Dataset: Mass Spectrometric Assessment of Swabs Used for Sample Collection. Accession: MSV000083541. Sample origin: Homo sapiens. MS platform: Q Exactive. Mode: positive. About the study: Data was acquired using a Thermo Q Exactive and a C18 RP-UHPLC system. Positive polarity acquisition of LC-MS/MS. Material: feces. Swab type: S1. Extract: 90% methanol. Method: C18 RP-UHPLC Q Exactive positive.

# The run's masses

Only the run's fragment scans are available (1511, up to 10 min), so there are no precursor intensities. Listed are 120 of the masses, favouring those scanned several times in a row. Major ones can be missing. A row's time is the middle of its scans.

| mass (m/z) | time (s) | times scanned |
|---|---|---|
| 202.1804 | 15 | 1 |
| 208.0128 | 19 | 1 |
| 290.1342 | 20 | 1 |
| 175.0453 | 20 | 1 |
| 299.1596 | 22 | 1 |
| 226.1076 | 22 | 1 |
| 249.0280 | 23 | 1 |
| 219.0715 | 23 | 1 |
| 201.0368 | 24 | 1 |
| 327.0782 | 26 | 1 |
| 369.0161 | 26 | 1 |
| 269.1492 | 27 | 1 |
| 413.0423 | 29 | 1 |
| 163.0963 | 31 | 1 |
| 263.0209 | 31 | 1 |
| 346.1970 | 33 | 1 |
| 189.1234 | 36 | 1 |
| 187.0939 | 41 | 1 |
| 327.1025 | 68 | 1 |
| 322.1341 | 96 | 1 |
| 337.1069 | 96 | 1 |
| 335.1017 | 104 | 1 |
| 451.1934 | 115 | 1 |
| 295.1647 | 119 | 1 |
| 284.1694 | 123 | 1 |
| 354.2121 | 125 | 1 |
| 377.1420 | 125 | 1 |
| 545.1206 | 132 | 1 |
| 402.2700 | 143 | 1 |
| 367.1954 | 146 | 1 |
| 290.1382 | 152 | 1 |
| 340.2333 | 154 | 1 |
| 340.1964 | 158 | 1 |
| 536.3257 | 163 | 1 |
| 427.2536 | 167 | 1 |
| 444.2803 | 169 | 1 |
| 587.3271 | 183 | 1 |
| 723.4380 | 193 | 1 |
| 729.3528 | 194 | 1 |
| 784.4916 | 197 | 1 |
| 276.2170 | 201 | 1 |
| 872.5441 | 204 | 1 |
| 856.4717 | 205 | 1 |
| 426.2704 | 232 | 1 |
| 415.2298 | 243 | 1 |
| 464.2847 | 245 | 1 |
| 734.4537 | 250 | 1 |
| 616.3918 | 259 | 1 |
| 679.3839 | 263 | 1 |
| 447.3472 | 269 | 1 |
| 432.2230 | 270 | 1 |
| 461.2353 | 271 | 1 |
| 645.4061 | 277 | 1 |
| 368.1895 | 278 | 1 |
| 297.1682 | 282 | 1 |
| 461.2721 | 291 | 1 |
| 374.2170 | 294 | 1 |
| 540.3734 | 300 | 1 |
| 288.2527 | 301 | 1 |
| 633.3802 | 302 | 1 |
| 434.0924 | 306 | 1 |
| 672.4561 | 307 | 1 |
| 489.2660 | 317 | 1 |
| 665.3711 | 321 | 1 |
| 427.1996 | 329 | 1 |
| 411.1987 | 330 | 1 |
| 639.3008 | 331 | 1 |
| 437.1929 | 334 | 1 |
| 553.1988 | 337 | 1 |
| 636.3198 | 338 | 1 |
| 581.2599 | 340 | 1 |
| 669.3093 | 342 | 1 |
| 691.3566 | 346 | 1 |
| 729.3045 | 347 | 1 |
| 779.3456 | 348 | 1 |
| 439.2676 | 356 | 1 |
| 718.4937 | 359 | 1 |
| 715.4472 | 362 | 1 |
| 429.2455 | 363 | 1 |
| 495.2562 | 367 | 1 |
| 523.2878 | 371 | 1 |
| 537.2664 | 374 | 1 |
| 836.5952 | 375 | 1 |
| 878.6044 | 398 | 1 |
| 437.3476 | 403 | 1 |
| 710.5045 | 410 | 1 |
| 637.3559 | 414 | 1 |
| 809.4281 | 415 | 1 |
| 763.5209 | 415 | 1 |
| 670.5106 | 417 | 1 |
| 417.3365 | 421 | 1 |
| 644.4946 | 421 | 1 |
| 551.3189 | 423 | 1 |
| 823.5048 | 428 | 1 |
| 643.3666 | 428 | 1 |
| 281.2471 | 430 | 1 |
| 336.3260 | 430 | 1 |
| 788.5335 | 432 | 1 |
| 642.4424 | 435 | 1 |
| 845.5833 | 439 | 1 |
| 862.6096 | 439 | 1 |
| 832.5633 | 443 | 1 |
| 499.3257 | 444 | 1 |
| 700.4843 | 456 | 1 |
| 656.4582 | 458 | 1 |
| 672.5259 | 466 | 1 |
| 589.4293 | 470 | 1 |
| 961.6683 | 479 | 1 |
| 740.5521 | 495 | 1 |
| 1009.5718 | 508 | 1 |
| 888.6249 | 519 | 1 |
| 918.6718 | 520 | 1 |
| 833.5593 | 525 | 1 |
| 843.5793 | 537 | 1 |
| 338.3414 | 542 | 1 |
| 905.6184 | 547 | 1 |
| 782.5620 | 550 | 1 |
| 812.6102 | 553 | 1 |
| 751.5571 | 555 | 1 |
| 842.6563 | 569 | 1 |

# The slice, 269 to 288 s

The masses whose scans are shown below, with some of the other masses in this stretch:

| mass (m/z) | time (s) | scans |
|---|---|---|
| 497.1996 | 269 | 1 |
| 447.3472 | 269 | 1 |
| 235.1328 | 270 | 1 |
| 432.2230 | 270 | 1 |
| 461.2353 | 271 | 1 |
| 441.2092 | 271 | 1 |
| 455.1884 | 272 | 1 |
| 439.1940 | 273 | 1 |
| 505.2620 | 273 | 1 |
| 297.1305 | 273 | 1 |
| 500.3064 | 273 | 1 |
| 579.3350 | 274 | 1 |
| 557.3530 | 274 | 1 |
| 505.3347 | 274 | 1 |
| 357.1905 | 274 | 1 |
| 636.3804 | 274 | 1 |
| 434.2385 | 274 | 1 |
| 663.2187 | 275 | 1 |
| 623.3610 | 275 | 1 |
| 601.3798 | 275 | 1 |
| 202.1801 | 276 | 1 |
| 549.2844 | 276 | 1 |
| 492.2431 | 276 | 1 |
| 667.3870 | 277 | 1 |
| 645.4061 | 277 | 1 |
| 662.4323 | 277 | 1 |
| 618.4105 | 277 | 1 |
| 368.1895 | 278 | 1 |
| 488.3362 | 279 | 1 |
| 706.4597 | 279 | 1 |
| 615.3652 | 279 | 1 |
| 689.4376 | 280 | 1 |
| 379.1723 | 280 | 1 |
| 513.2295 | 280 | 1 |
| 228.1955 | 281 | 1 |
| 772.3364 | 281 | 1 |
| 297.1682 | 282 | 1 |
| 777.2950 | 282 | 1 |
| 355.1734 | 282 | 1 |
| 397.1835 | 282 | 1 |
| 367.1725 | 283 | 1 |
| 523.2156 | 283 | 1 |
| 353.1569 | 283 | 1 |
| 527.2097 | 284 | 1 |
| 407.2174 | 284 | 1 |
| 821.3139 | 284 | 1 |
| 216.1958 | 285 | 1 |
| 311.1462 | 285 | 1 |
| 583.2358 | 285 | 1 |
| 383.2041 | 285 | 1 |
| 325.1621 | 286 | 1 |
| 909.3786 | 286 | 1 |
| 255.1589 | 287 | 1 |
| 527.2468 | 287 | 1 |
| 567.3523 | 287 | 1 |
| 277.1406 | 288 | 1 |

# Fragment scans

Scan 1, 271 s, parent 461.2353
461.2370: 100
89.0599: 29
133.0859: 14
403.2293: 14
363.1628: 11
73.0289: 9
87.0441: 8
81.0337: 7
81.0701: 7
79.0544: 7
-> Best ion formula, uncertain: C20H38NaO10+.
Structure candidates for C20H38O10 [M+Na]+, most likely first: CCCCCC(=O)OCCOCCOCCOCCOCCOCCOCC(=O)O (0.18); none of these (0.82)
Fragment ions: 73.0289 = C3H5O2+; 79.0544 = C6H7+; 81.0337 = C5H5O+; 81.0701 = C6H9+; 87.0441 = C4H7O2+; 89.0599 = C4H9O2+; 363.1628 = C14H28NaO9+ (C6H10O lost); 403.2293 = C18H36NaO8+ (C2H2O2 lost); 461.2370 = precursor

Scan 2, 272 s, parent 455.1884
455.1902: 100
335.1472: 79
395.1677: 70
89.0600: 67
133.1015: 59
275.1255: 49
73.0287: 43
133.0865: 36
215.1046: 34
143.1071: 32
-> Likely formula C20H32O10 ([M+Na]+, ion C20H32NaO10+).
Structure candidates for C20H32O10 [M+Na]+, most likely first: 5,6,7,8-tetraacetyloxydodecanoic acid, CCCCC(OC(C)=O)C(OC(C)=O)C(OC(C)=O)C(CCCC(=O)O)OC(C)=O (0.20); none of these (0.80)
Fragment ions: 73.0287 = C3H5O2+; 89.0600 = C4H9O2+; 143.1071 = C8H15O2+; 215.1046 = C12H16NaO2+; 275.1255 = C14H20NaO4+; 335.1472 = C16H24NaO6+; 395.1677 = C18H28NaO8+ (C2H4O2 lost); 455.1902 = precursor

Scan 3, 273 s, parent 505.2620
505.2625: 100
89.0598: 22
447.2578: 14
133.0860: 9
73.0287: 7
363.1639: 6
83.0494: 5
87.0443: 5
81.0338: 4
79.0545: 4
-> Likely formula C22H42O11 ([M+Na]+, ion C22H42NaO11+). Likely class: Carboxylic acids and derivatives. Another ion of the same compound would help confirm this.
Fragment ions: 73.0287 = C3H5O2+; 79.0545 = C6H7+; 81.0338 = C5H5O+; 83.0494 = C5H7O+; 87.0443 = C4H7O2+; 89.0598 = C4H9O2+; 505.2625 = precursor

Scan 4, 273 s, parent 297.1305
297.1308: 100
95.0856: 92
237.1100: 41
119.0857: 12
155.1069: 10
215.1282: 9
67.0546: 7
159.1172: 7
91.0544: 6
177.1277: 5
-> Likely formula C13H22O6 ([M+Na]+, ion C13H22NaO6+).
Structure candidates for C13H22O6 [M+Na]+, most likely first: (3,5-diacetyloxy-2,4-dimethylpentyl) acetate, CC(=O)OCC(C)C(OC(C)=O)C(C)COC(C)=O (0.05); 2,2-bis(acetyloxymethyl)pentyl acetate, CCCC(COC(C)=O)(COC(C)=O)COC(C)=O (0.05); 4,7-diacetyloxyheptyl acetate, CC(=O)OCCCC(CCCOC(C)=O)OC(C)=O (0.04); none of these (0.86)
Fragment ions: 67.0546 = C5H7+; 91.0544 = C7H7+; 95.0856 = C7H11+; 119.0857 = C9H11+; 155.1069 = C9H15O2+; 159.1172 = C12H15+; 177.1277 = C12H17O+; 215.1282 = C11H19O4+ (C2H3NaO2 lost); 237.1100 = C11H18NaO4+ (C2H4O2 lost); 297.1308 = precursor

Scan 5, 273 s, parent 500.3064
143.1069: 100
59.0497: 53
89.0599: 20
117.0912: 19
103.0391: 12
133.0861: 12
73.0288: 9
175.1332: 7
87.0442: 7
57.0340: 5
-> Appears at about the same time as scan 3, and the two masses fit one molecule, C22H42O11, as [M+Na]+ there and [M+NH4]+ here. [M+NH4]+ of C22H42O11; best candidate, uncertain: CCCCCC(=O)OCCOCCOCCOCCOCCOCCOCCOCC(=O)O. Likely class: Carboxylic acids and derivatives.
Structure candidates for C22H42O11 [M+NH4]+, most likely first: CCCCCC(=O)OCCOCCOCCOCCOCCOCCOCCOCC(=O)O (0.51); none of these (0.49)
Fragment ions: 57.0340 = C3H5O+; 59.0497 = C3H7O+; 73.0288 = C3H5O2+; 87.0442 = C4H7O2+; 89.0599 = C4H9O2+; 103.0391 = C4H7O3+; 117.0912 = C6H13O2+; 143.1069 = C8H15O2+; 175.1332 = C9H19O3+

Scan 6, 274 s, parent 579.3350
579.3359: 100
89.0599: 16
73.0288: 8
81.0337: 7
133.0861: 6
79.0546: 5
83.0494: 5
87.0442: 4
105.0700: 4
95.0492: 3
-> Candidate ion formulas, none certain: C32H51O7S+ 0.60; C28H51O12+ 0.09. If C32H51O7S+: peaks explained: 105.0700 C8H9+, 95.0492 C6H7O+, 87.0442 C4H7O2+, 83.0494 C5H7O+, 81.0337 C5H5O+, 79.0546 C6H7+, 73.0288 C3H5O2+.

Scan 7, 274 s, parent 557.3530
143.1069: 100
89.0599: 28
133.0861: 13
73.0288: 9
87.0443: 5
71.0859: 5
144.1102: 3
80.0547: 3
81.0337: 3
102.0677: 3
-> Likely CCCCCC(=O)OCCOCCOCCOCCOCCOCCOCCOCCOCCOCCO (C26H52O12, [M+H]+). Likely class: Fatty Acyls.
Structure candidates for C26H52O12 [M+H]+, most likely first: CCCCCC(=O)OCCOCCOCCOCCOCCOCCOCCOCCOCCOCCO (0.73); none of these (0.27)
Fragment ions: 71.0859 = C5H11+ (piece *CCCCC); 73.0288 = C3H5O2+; 87.0443 = C4H7O2+; 89.0599 = C4H9O2+ (piece *CCOCCO); 143.1069 = C8H15O2+ (piece *CCOC(=O)CCCCC)

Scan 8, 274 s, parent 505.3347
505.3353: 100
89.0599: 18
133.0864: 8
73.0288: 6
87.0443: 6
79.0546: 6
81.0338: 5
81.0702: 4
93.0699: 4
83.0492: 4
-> Likely PPG (8), CC(O)COC(C)COC(C)COC(C)COC(C)COC(C)COC(C)COC(C)CO (C24H50O9, [M+Na]+). Likely class: Organooxygen compounds. Another ion of the same compound would help confirm this.
Fragment ions: 73.0288 = C3H5O2+; 79.0546 = C6H7+; 81.0338 = C5H5O+; 81.0702 = C6H9+; 83.0492 = C5H7O+; 87.0443 = C4H7O2+; 89.0599 = C4H9O2+ (piece *COC(C)CO); 93.0699 = C7H9+; 505.3353 = precursor

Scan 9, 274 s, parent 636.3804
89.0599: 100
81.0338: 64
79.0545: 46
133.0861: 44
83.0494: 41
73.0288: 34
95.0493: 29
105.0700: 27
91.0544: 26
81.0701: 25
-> Candidate ion formulas, none certain: C27H58NO15+ 0.21. Small ions: 105.0700 C8H9+, 95.0493 C6H7O+, 91.0544 C7H7+, 89.0599 C4H9O2+, 83.0494 C5H7O+, 81.0701 C6H9+, 81.0338 C5H5O+, 79.0545 C6H7+, 73.0288 C3H5O2+. Commonly read as 91.0544 (benzyl or tropylium), 89.0599 (polyethylene glycol unit), though other structures fit.

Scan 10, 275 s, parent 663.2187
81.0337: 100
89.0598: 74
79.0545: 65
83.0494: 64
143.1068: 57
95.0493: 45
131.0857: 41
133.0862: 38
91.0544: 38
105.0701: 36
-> Candidate ion formulas, none certain: C21H43O23+ 0.37. Small ions: 143.1068 C8H15O2+, 131.0857 C10H11+, 105.0701 C8H9+, 95.0493 C6H7O+, 91.0544 C7H7+, 89.0598 C4H9O2+, 83.0494 C5H7O+, 81.0337 C5H5O+, 79.0545 C6H7+. Commonly read as 91.0544 (benzyl or tropylium), 89.0598 (polyethylene glycol unit), though other structures fit.

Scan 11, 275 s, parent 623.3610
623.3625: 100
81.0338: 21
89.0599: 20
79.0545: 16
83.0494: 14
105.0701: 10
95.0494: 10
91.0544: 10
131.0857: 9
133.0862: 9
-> Likely formula C28H56O13 ([M+Na]+, ion C28H56NaO13+). Another ion of the same compound would help confirm this.
Fragment ions: 79.0545 = C6H7+; 81.0338 = C5H5O+; 83.0494 = C5H7O+; 89.0599 = C4H9O2+; 91.0544 = C7H7+; 95.0494 = C6H7O+; 105.0701 = C8H9+; 131.0857 = C10H11+; 623.3625 = precursor

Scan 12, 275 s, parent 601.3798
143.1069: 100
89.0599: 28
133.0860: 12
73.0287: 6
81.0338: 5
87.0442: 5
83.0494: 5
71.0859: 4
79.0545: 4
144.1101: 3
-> Appears at about the same time as scan 11, and the two masses fit one molecule, C28H56O13, as [M+Na]+ there and [M+H]+ here. That would make the ion C28H57O13+.
Fragment ions: 71.0859 = C5H11+; 73.0287 = C3H5O2+; 81.0338 = C5H5O+; 83.0494 = C5H7O+; 87.0442 = C4H7O2+; 89.0599 = C4H9O2+; 143.1069 = C8H15O2+

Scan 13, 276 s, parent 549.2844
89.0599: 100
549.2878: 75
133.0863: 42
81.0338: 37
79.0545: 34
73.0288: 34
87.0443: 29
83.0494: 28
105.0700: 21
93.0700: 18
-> Candidate ion formulas, none certain: C33H41O7+ 0.71. If C33H41O7+: fragments: 105.0700 C8H9+, 93.0700 C7H9+, 87.0443 C4H7O2+, 83.0494 C5H7O+, 81.0338 C5H5O+, 79.0545 C6H7+, 73.0288 C3H5O2+.

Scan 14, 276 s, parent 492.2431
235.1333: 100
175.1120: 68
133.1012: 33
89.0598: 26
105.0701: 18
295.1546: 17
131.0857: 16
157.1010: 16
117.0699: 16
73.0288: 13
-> Likely formula C22H34O11 ([M+NH4]+, ion C22H38NO11+).
Fragment ions: 73.0288 = C3H5O2+; 89.0598 = C4H9O2+; 105.0701 = C8H9+; 117.0699 = C9H9+; 131.0857 = C10H11+; 157.1010 = C12H13+; 175.1120 = C12H15O+; 235.1333 = C14H19O3+; 295.1546 = C16H23O5+

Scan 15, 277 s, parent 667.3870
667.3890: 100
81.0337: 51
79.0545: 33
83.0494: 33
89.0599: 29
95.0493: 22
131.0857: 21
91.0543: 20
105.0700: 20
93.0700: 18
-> [M+Na]+ of C30H60O14; best candidate, uncertain: CCCCCC(=O)OCCOCCOCCOCCOCCOCCOCCOCCOCCOCCOCCOCCO. Another ion of the same compound would help confirm this.
Fragment ions: 79.0545 = C6H7+; 81.0337 = C5H5O+; 83.0494 = C5H7O+; 89.0599 = C4H9O2+; 91.0543 = C7H7+; 93.0700 = C7H9+; 95.0493 = C6H7O+; 105.0700 = C8H9+; 131.0857 = C10H11+; 667.3890 = precursor

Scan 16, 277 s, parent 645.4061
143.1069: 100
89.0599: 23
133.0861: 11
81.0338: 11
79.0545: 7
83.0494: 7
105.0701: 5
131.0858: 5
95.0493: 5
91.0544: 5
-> Comes out with scan 15, and together they fit one molecule, C30H60O14, as [M+Na]+ there and [M+H]+ here. The ion is then C30H61O14+.
Structure candidates for C30H60O14 [M+H]+, most likely first: CCCCCC(=O)OCCOCCOCCOCCOCCOCCOCCOCCOCCOCCOCCOCCO (0.43); none of these (0.57)
Fragment ions: 79.0545 = C6H7+; 81.0338 = C5H5O+; 83.0494 = C5H7O+; 89.0599 = C4H9O2+; 91.0544 = C7H7+; 95.0493 = C6H7O+; 105.0701 = C8H9+; 131.0858 = C10H11+; 143.1069 = C8H15O2+

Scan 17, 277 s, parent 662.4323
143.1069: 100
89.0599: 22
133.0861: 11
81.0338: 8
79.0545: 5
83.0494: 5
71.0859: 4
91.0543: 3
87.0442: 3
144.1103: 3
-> Comes out with scan 15, and the two masses fit one molecule, C30H60O14, as [M+Na]+ there and [M+NH4]+ here. Likely CCCCCC(=O)OCCOCCOCCOCCOCCOCCOCCOCCOCCOCCOCCOCCO (C30H60O14, [M+NH4]+). Likely class: Fatty Acyls.
Structure candidates for C30H60O14 [M+NH4]+, most likely first: CCCCCC(=O)OCCOCCOCCOCCOCCOCCOCCOCCOCCOCCOCCOCCO (0.72); none of these (0.28)
Fragment ions: 79.0545 = C6H7+; 81.0338 = C5H5O+; 83.0494 = C5H7O+; 89.0599 = C4H9O2+ (piece *CCOCCO); 143.1069 = C8H15O2+ (piece *CCOC(=O)CCCCC)

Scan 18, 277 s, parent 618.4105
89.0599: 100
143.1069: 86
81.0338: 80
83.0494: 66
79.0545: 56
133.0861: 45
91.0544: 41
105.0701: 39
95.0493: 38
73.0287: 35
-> Small ions: 143.1069 C8H15O2+, 105.0701 C8H9+, 95.0493 C6H7O+, 91.0544 C7H7+, 89.0599 C4H9O2+, 83.0494 C5H7O+, 81.0338 C5H5O+, 79.0545 C6H7+, 73.0287 C3H5O2+. Commonly read as 91.0544 (benzyl or tropylium), 89.0599 (polyethylene glycol unit), though other structures fit.

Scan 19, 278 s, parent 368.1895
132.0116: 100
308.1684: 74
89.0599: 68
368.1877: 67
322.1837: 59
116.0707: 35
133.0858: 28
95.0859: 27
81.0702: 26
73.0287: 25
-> Likely formula C19H29NO4S ([M+H]+, ion C19H30NO4S+).
Fragment ions: 73.0287 = C3H5O2+; 81.0702 = C6H9+; 95.0859 = C7H11+; 116.0707 = C5H10NO2+; 132.0116 = C4H6NO2S+; 308.1684 = C17H26NO2S+ (C2H4O2 lost); 322.1837 = C18H28NO2S+ (CH2O2 lost); 368.1877 = precursor

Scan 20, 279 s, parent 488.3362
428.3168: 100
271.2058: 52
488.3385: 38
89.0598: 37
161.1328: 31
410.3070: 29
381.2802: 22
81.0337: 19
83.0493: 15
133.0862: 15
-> Likely formula C29H45NO5 ([M+H]+, ion C29H46NO5+). Likely class: Steroids and steroid derivatives.
Fragment ions: 81.0337 = C5H5O+; 83.0493 = C5H7O+; 161.1328 = C12H17+; 271.2058 = C19H27O+; 381.2802 = C26H37O2+; 410.3070 = C27H40NO2+ (C2H6O3 lost); 428.3168 = C27H42NO3+ (C2H4O2 lost); 488.3385 = precursor

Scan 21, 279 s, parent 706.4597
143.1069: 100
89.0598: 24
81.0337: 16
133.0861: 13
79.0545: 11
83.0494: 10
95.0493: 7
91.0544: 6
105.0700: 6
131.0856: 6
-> Likely formula C32H64O15 ([M+NH4]+, ion C32H68NO15+).
Structure candidates for C32H64O15 [M+NH4]+, most likely first: CCCCCC(=O)OCCOCCOCCOCCOCCOCCOCCOCCOCCOCCOCCOCCOCCO (in silico) (0.12); none of these (0.88)
Fragment ions: 79.0545 = C6H7+; 81.0337 = C5H5O+; 83.0494 = C5H7O+; 89.0598 = C4H9O2+; 91.0544 = C7H7+; 95.0493 = C6H7O+; 105.0700 = C8H9+; 131.0856 = C10H11+; 143.1069 = C8H15O2+

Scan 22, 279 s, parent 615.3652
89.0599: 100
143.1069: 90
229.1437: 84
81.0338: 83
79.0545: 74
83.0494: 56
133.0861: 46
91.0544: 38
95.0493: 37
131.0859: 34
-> Candidate ion formulas, none certain: C32H56O9P+ 0.39. Small ions: 143.1069 C8H15O2+, 131.0859 C10H11+, 95.0493 C6H7O+, 91.0544 C7H7+, 89.0599 C4H9O2+, 83.0494 C5H7O+, 81.0338 C5H5O+, 79.0545 C6H7+. Commonly read as 91.0544 (benzyl or tropylium), 89.0599 (polyethylene glycol unit), though other structures fit.

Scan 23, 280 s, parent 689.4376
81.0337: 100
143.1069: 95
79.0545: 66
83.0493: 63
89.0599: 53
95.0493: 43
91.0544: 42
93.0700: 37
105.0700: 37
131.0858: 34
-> Candidate ion formulas, none certain: C36H66O10P+ 0.48; C38H61N2O9+ 0.14. Small ions: 143.1069 C8H15O2+, 131.0858 C10H11+, 105.0700 C8H9+, 95.0493 C6H7O+, 93.0700 C7H9+, 91.0544 C7H7+, 89.0599 C4H9O2+, 83.0493 C5H7O+, 81.0337 C5H5O+, 79.0545 C6H7+. Commonly read as 91.0544 (benzyl or tropylium), 89.0599 (polyethylene glycol unit), though other structures fit.

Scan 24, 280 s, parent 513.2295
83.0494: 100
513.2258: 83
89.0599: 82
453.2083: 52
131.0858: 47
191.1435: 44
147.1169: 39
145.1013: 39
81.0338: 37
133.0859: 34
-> Candidate ion formulas, none certain: C23H38NaO11+ 0.30. Mass differences fit C2H4O2 to 453.2083. Small ions: 147.1169 C11H15+, 145.1013 C11H13+, 131.0858 C10H11+, 89.0599 C4H9O2+, 83.0494 C5H7O+, 81.0338 C5H5O+. Commonly read as 89.0599 (polyethylene glycol unit), though other structures fit.

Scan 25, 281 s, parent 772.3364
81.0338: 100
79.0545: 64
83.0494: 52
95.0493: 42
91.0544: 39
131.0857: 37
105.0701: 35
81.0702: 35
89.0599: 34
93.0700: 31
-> Small ions: 131.0857 C10H11+, 105.0701 C8H9+, 95.0493 C6H7O+, 93.0700 C7H9+, 91.0544 C7H7+, 89.0599 C4H9O2+, 83.0494 C5H7O+, 81.0702 C6H9+, 81.0338 C5H5O+, 79.0545 C6H7+. Commonly read as 91.0544 (benzyl or tropylium), 89.0599 (polyethylene glycol unit), though other structures fit.

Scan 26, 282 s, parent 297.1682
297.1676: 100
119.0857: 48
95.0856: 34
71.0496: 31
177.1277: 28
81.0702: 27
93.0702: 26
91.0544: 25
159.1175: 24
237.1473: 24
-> Mass differences fit C2H4O2 to 237.1473. Small ions: 159.1175 C12H15+, 119.0857 C9H11+, 95.0856 C7H11+, 93.0702 C7H9+, 91.0544 C7H7+, 81.0702 C6H9+, 71.0496 C4H7O+. Commonly read as 91.0544 (benzyl or tropylium), though other structures fit.

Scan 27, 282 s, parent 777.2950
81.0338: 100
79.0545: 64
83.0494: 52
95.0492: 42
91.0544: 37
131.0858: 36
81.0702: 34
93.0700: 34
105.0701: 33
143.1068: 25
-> Small ions: 143.1068 C8H15O2+, 131.0858 C10H11+, 105.0701 C8H9+, 95.0492 C6H7O+, 93.0700 C7H9+, 91.0544 C7H7+, 83.0494 C5H7O+, 81.0702 C6H9+, 81.0338 C5H5O+, 79.0545 C6H7+. Commonly read as 91.0544 (benzyl or tropylium), though other structures fit.

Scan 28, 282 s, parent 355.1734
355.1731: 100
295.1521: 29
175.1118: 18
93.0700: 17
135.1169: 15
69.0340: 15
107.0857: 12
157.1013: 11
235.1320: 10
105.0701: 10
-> Best ion formula, uncertain: C16H28NaO7+.
Fragment ions: 69.0340 = C4H5O+; 93.0700 = C7H9+; 105.0701 = C8H9+; 107.0857 = C8H11+; 135.1169 = C10H15+; 157.1013 = C12H13+; 175.1118 = C12H15O+; 295.1521 = C14H24NaO5+ (C2H4O2 lost); 355.1731 = precursor

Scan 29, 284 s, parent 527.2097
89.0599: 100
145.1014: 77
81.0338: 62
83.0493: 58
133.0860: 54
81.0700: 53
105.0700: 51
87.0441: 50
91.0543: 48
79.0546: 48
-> Candidate ion formulas, none certain: C25H35O12+ 0.31; C29H35O7S+ 0.21; C23H36NaO12+ 0.09. Small ions: 145.1014 C11H13+, 105.0700 C8H9+, 91.0543 C7H7+, 89.0599 C4H9O2+, 87.0441 C4H7O2+, 83.0493 C5H7O+, 81.0700 C6H9+, 81.0338 C5H5O+, 79.0546 C6H7+. Commonly read as 91.0543 (benzyl or tropylium), 89.0599 (polyethylene glycol unit), though other structures fit.

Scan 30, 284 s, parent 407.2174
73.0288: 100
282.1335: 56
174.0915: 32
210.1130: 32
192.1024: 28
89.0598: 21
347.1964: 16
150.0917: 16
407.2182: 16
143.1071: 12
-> Best ion formula, uncertain: C21H31N2O6+.
Fragment ions: 73.0288 = C3H5O2+; 143.1071 = C8H15O2+; 150.0917 = C9H12NO+; 174.0915 = C11H12NO+; 192.1024 = C11H14NO2+; 210.1130 = C11H16NO3+; 282.1335 = C14H20NO5+; 347.1964 = C19H27N2O4+ (C2H4O2 lost); 407.2182 = precursor

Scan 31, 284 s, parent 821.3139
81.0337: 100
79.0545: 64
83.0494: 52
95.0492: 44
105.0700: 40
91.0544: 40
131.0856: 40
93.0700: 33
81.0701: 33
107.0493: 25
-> Small ions: 131.0856 C10H11+, 107.0493 C7H7O+, 105.0700 C8H9+, 95.0492 C6H7O+, 93.0700 C7H9+, 91.0544 C7H7+, 83.0494 C5H7O+, 81.0701 C6H9+, 81.0337 C5H5O+, 79.0545 C6H7+. Commonly read as 91.0544 (benzyl or tropylium), though other structures fit.

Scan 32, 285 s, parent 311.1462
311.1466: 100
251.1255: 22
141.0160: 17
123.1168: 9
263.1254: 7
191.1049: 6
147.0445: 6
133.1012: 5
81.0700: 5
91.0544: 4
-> Best ion formula, uncertain: C14H24NaO6+.
Fragment ions: 81.0700 = C6H9+; 91.0544 = C7H7+; 123.1168 = C9H15+; 141.0160 = C4H6NaO4+; 147.0445 = C9H7O2+; 191.1049 = C10H16NaO2+; 251.1255 = C12H20NaO4+ (C2H4O2 lost); 263.1254 = C13H20NaO4+ (CH4O2 lost); 311.1466 = precursor

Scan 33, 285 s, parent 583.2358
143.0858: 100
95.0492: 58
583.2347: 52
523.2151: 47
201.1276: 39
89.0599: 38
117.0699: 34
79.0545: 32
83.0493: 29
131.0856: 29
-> Best ion formula, uncertain: C26H40NaO13+.
Fragment ions: 79.0545 = C6H7+; 83.0493 = C5H7O+; 89.0599 = C4H9O2+; 95.0492 = C6H7O+; 117.0699 = C9H9+; 131.0856 = C10H11+; 143.0858 = C11H11+; 201.1276 = C14H17O+; 523.2151 = C24H36NaO11+ (C2H4O2 lost); 583.2347 = precursor

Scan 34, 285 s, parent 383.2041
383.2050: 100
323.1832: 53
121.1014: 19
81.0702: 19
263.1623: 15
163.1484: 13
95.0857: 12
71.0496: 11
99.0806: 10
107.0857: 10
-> Likely formula C18H32O7 ([M+Na]+, ion C18H32NaO7+).
Fragment ions: 71.0496 = C4H7O+; 81.0702 = C6H9+; 95.0857 = C7H11+; 99.0806 = C6H11O+; 107.0857 = C8H11+; 121.1014 = C9H13+; 163.1484 = C12H19+; 263.1623 = C14H24NaO3+; 323.1832 = C16H28NaO5+ (C2H4O2 lost); 383.2050 = precursor

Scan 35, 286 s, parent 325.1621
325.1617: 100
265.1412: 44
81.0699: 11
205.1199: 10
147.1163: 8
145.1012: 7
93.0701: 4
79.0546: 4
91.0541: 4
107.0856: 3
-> Best ion formula, uncertain: C15H26NaO6+.
Fragment ions: 79.0546 = C6H7+; 81.0699 = C6H9+; 91.0541 = C7H7+; 93.0701 = C7H9+; 107.0856 = C8H11+; 145.1012 = C11H13+; 147.1163 = C11H15+; 205.1199 = C11H18NaO2+; 265.1412 = C13H22NaO4+ (C2H4O2 lost); 325.1617 = precursor

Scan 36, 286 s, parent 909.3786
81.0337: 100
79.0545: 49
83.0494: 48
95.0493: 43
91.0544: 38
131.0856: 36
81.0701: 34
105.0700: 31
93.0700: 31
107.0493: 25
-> Small ions: 131.0856 C10H11+, 107.0493 C7H7O+, 105.0700 C8H9+, 95.0493 C6H7O+, 93.0700 C7H9+, 91.0544 C7H7+, 83.0494 C5H7O+, 81.0701 C6H9+, 81.0337 C5H5O+, 79.0545 C6H7+. Commonly read as 91.0544 (benzyl or tropylium), though other structures fit.

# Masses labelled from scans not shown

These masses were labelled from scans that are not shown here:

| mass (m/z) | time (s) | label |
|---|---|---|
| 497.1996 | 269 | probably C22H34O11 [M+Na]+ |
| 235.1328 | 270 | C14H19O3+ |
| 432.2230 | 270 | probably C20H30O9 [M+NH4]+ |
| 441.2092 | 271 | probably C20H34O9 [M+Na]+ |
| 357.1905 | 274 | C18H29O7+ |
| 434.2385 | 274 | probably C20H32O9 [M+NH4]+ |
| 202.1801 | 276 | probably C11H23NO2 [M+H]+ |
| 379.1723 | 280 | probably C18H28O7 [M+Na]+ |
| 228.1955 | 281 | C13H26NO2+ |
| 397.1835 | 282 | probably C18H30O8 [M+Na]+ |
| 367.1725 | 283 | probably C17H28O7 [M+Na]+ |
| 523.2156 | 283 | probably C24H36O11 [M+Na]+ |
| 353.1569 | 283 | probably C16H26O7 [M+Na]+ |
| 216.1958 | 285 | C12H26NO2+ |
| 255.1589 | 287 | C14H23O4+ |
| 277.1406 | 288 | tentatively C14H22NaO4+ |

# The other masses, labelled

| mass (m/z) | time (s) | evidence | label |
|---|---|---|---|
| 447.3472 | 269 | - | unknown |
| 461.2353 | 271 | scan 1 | tentatively C20H38NaO10+ |
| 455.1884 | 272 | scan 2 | probably C20H32O10 [M+Na]+ |
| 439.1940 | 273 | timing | probably [M+Na]+ of the molecule that gives 434.2385 (C20H32O9) |
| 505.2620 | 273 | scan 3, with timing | probably [M+Na]+ of the molecule that gives 500.3064 (tentatively CCCCCC(=O)OCCOCCOCCOCCOCCOCCOCCOCC(=O)O), usually a lab contaminant |
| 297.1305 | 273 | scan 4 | probably C13H22O6 [M+Na]+ |
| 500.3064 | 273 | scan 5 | tentatively CCCCCC(=O)OCCOCCOCCOCCOCCOCCOCCOCC(=O)O, C22H42O11 [M+NH4]+, usually a lab contaminant |
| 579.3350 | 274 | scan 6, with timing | probably [M+Na]+ of the molecule that gives 557.3530 (likely CCCCCC(=O)OCCOCCOCCOCCOCCOCCOCCOCCOCCOCCO), usually a lab contaminant |
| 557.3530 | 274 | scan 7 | likely CCCCCC(=O)OCCOCCOCCOCCOCCOCCOCCOCCOCCOCCO, C26H52O12 [M+H]+, usually a lab contaminant |
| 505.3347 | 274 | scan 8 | likely PPG (8), C24H50O9 [M+Na]+, usually a lab contaminant |
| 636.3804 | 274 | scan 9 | unknown |
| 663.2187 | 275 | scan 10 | unknown |
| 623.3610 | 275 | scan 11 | probably C28H56O13 [M+Na]+ |
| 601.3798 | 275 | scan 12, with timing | probably [M+H]+ of the molecule that gives 623.3610 (C28H56O13) |
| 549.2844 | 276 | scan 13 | unknown |
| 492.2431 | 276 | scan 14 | probably C22H34O11 [M+NH4]+ |
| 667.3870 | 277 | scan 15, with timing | probably [M+Na]+ of the molecule that gives 662.4323 (C30H60O14), usually a lab contaminant |
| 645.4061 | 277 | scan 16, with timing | probably [M+H]+ of the molecule that gives 662.4323 (C30H60O14), usually a lab contaminant |
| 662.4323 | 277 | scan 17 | likely CCCCCC(=O)OCCOCCOCCOCCOCCOCCOCCOCCOCCOCCOCCOCCO, C30H60O14 [M+NH4]+, usually a lab contaminant |
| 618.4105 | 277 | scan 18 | unknown |
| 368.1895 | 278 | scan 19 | probably C19H29NO4S [M+H]+ |
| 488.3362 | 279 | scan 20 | probably C29H45NO5 [M+H]+ |
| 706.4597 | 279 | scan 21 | probably C32H64O15 [M+NH4]+ |
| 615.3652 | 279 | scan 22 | unknown |
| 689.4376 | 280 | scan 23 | unknown |
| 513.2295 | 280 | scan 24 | unknown |
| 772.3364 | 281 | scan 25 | unknown |
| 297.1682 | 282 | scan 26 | unknown |
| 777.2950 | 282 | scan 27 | unknown |
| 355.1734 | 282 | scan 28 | tentatively C16H28NaO7+ |
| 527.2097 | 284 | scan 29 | unknown |
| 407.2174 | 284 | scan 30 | tentatively C21H31N2O6+ |
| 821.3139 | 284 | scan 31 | unknown |
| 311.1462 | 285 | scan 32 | tentatively C14H24NaO6+ |
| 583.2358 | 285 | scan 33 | tentatively C26H40NaO13+ |
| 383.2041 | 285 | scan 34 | probably C18H32O7 [M+Na]+ |
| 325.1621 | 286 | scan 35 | tentatively C15H26NaO6+ |
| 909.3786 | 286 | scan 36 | unknown |
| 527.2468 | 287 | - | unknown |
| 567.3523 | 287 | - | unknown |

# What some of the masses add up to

- At 273 s, 2 masses probably come from one molecule, tentatively CCCCCC(=O)OCCOCCOCCOCCOCCOCCOCCOCC(=O)O (C22H42O11), usually a lab contaminant: 500.3064 [M+NH4]+ and 505.2620 [M+Na]+.
- At 274 s, 2 masses probably come from one molecule, likely CCCCCC(=O)OCCOCCOCCOCCOCCOCCOCCOCCOCCOCCO (C26H52O12), usually a lab contaminant: 557.3530 [M+H]+ and 579.3350 [M+Na]+.
- At 274 s, 2 masses probably come from one molecule, C20H32O9: 434.2385 [M+NH4]+ and 439.1940 [M+Na]+.
- At 275 s, 2 masses probably come from one molecule, C28H56O13: 623.3610 [M+Na]+ and 601.3798 [M+H]+.
- At 277 s, 3 masses probably come from one molecule, likely CCCCCC(=O)OCCOCCOCCOCCOCCOCCOCCOCCOCCOCCOCCOCCO (C30H60O14), usually a lab contaminant: 662.4323 [M+NH4]+, 645.4061 [M+H]+ and 667.3870 [M+Na]+.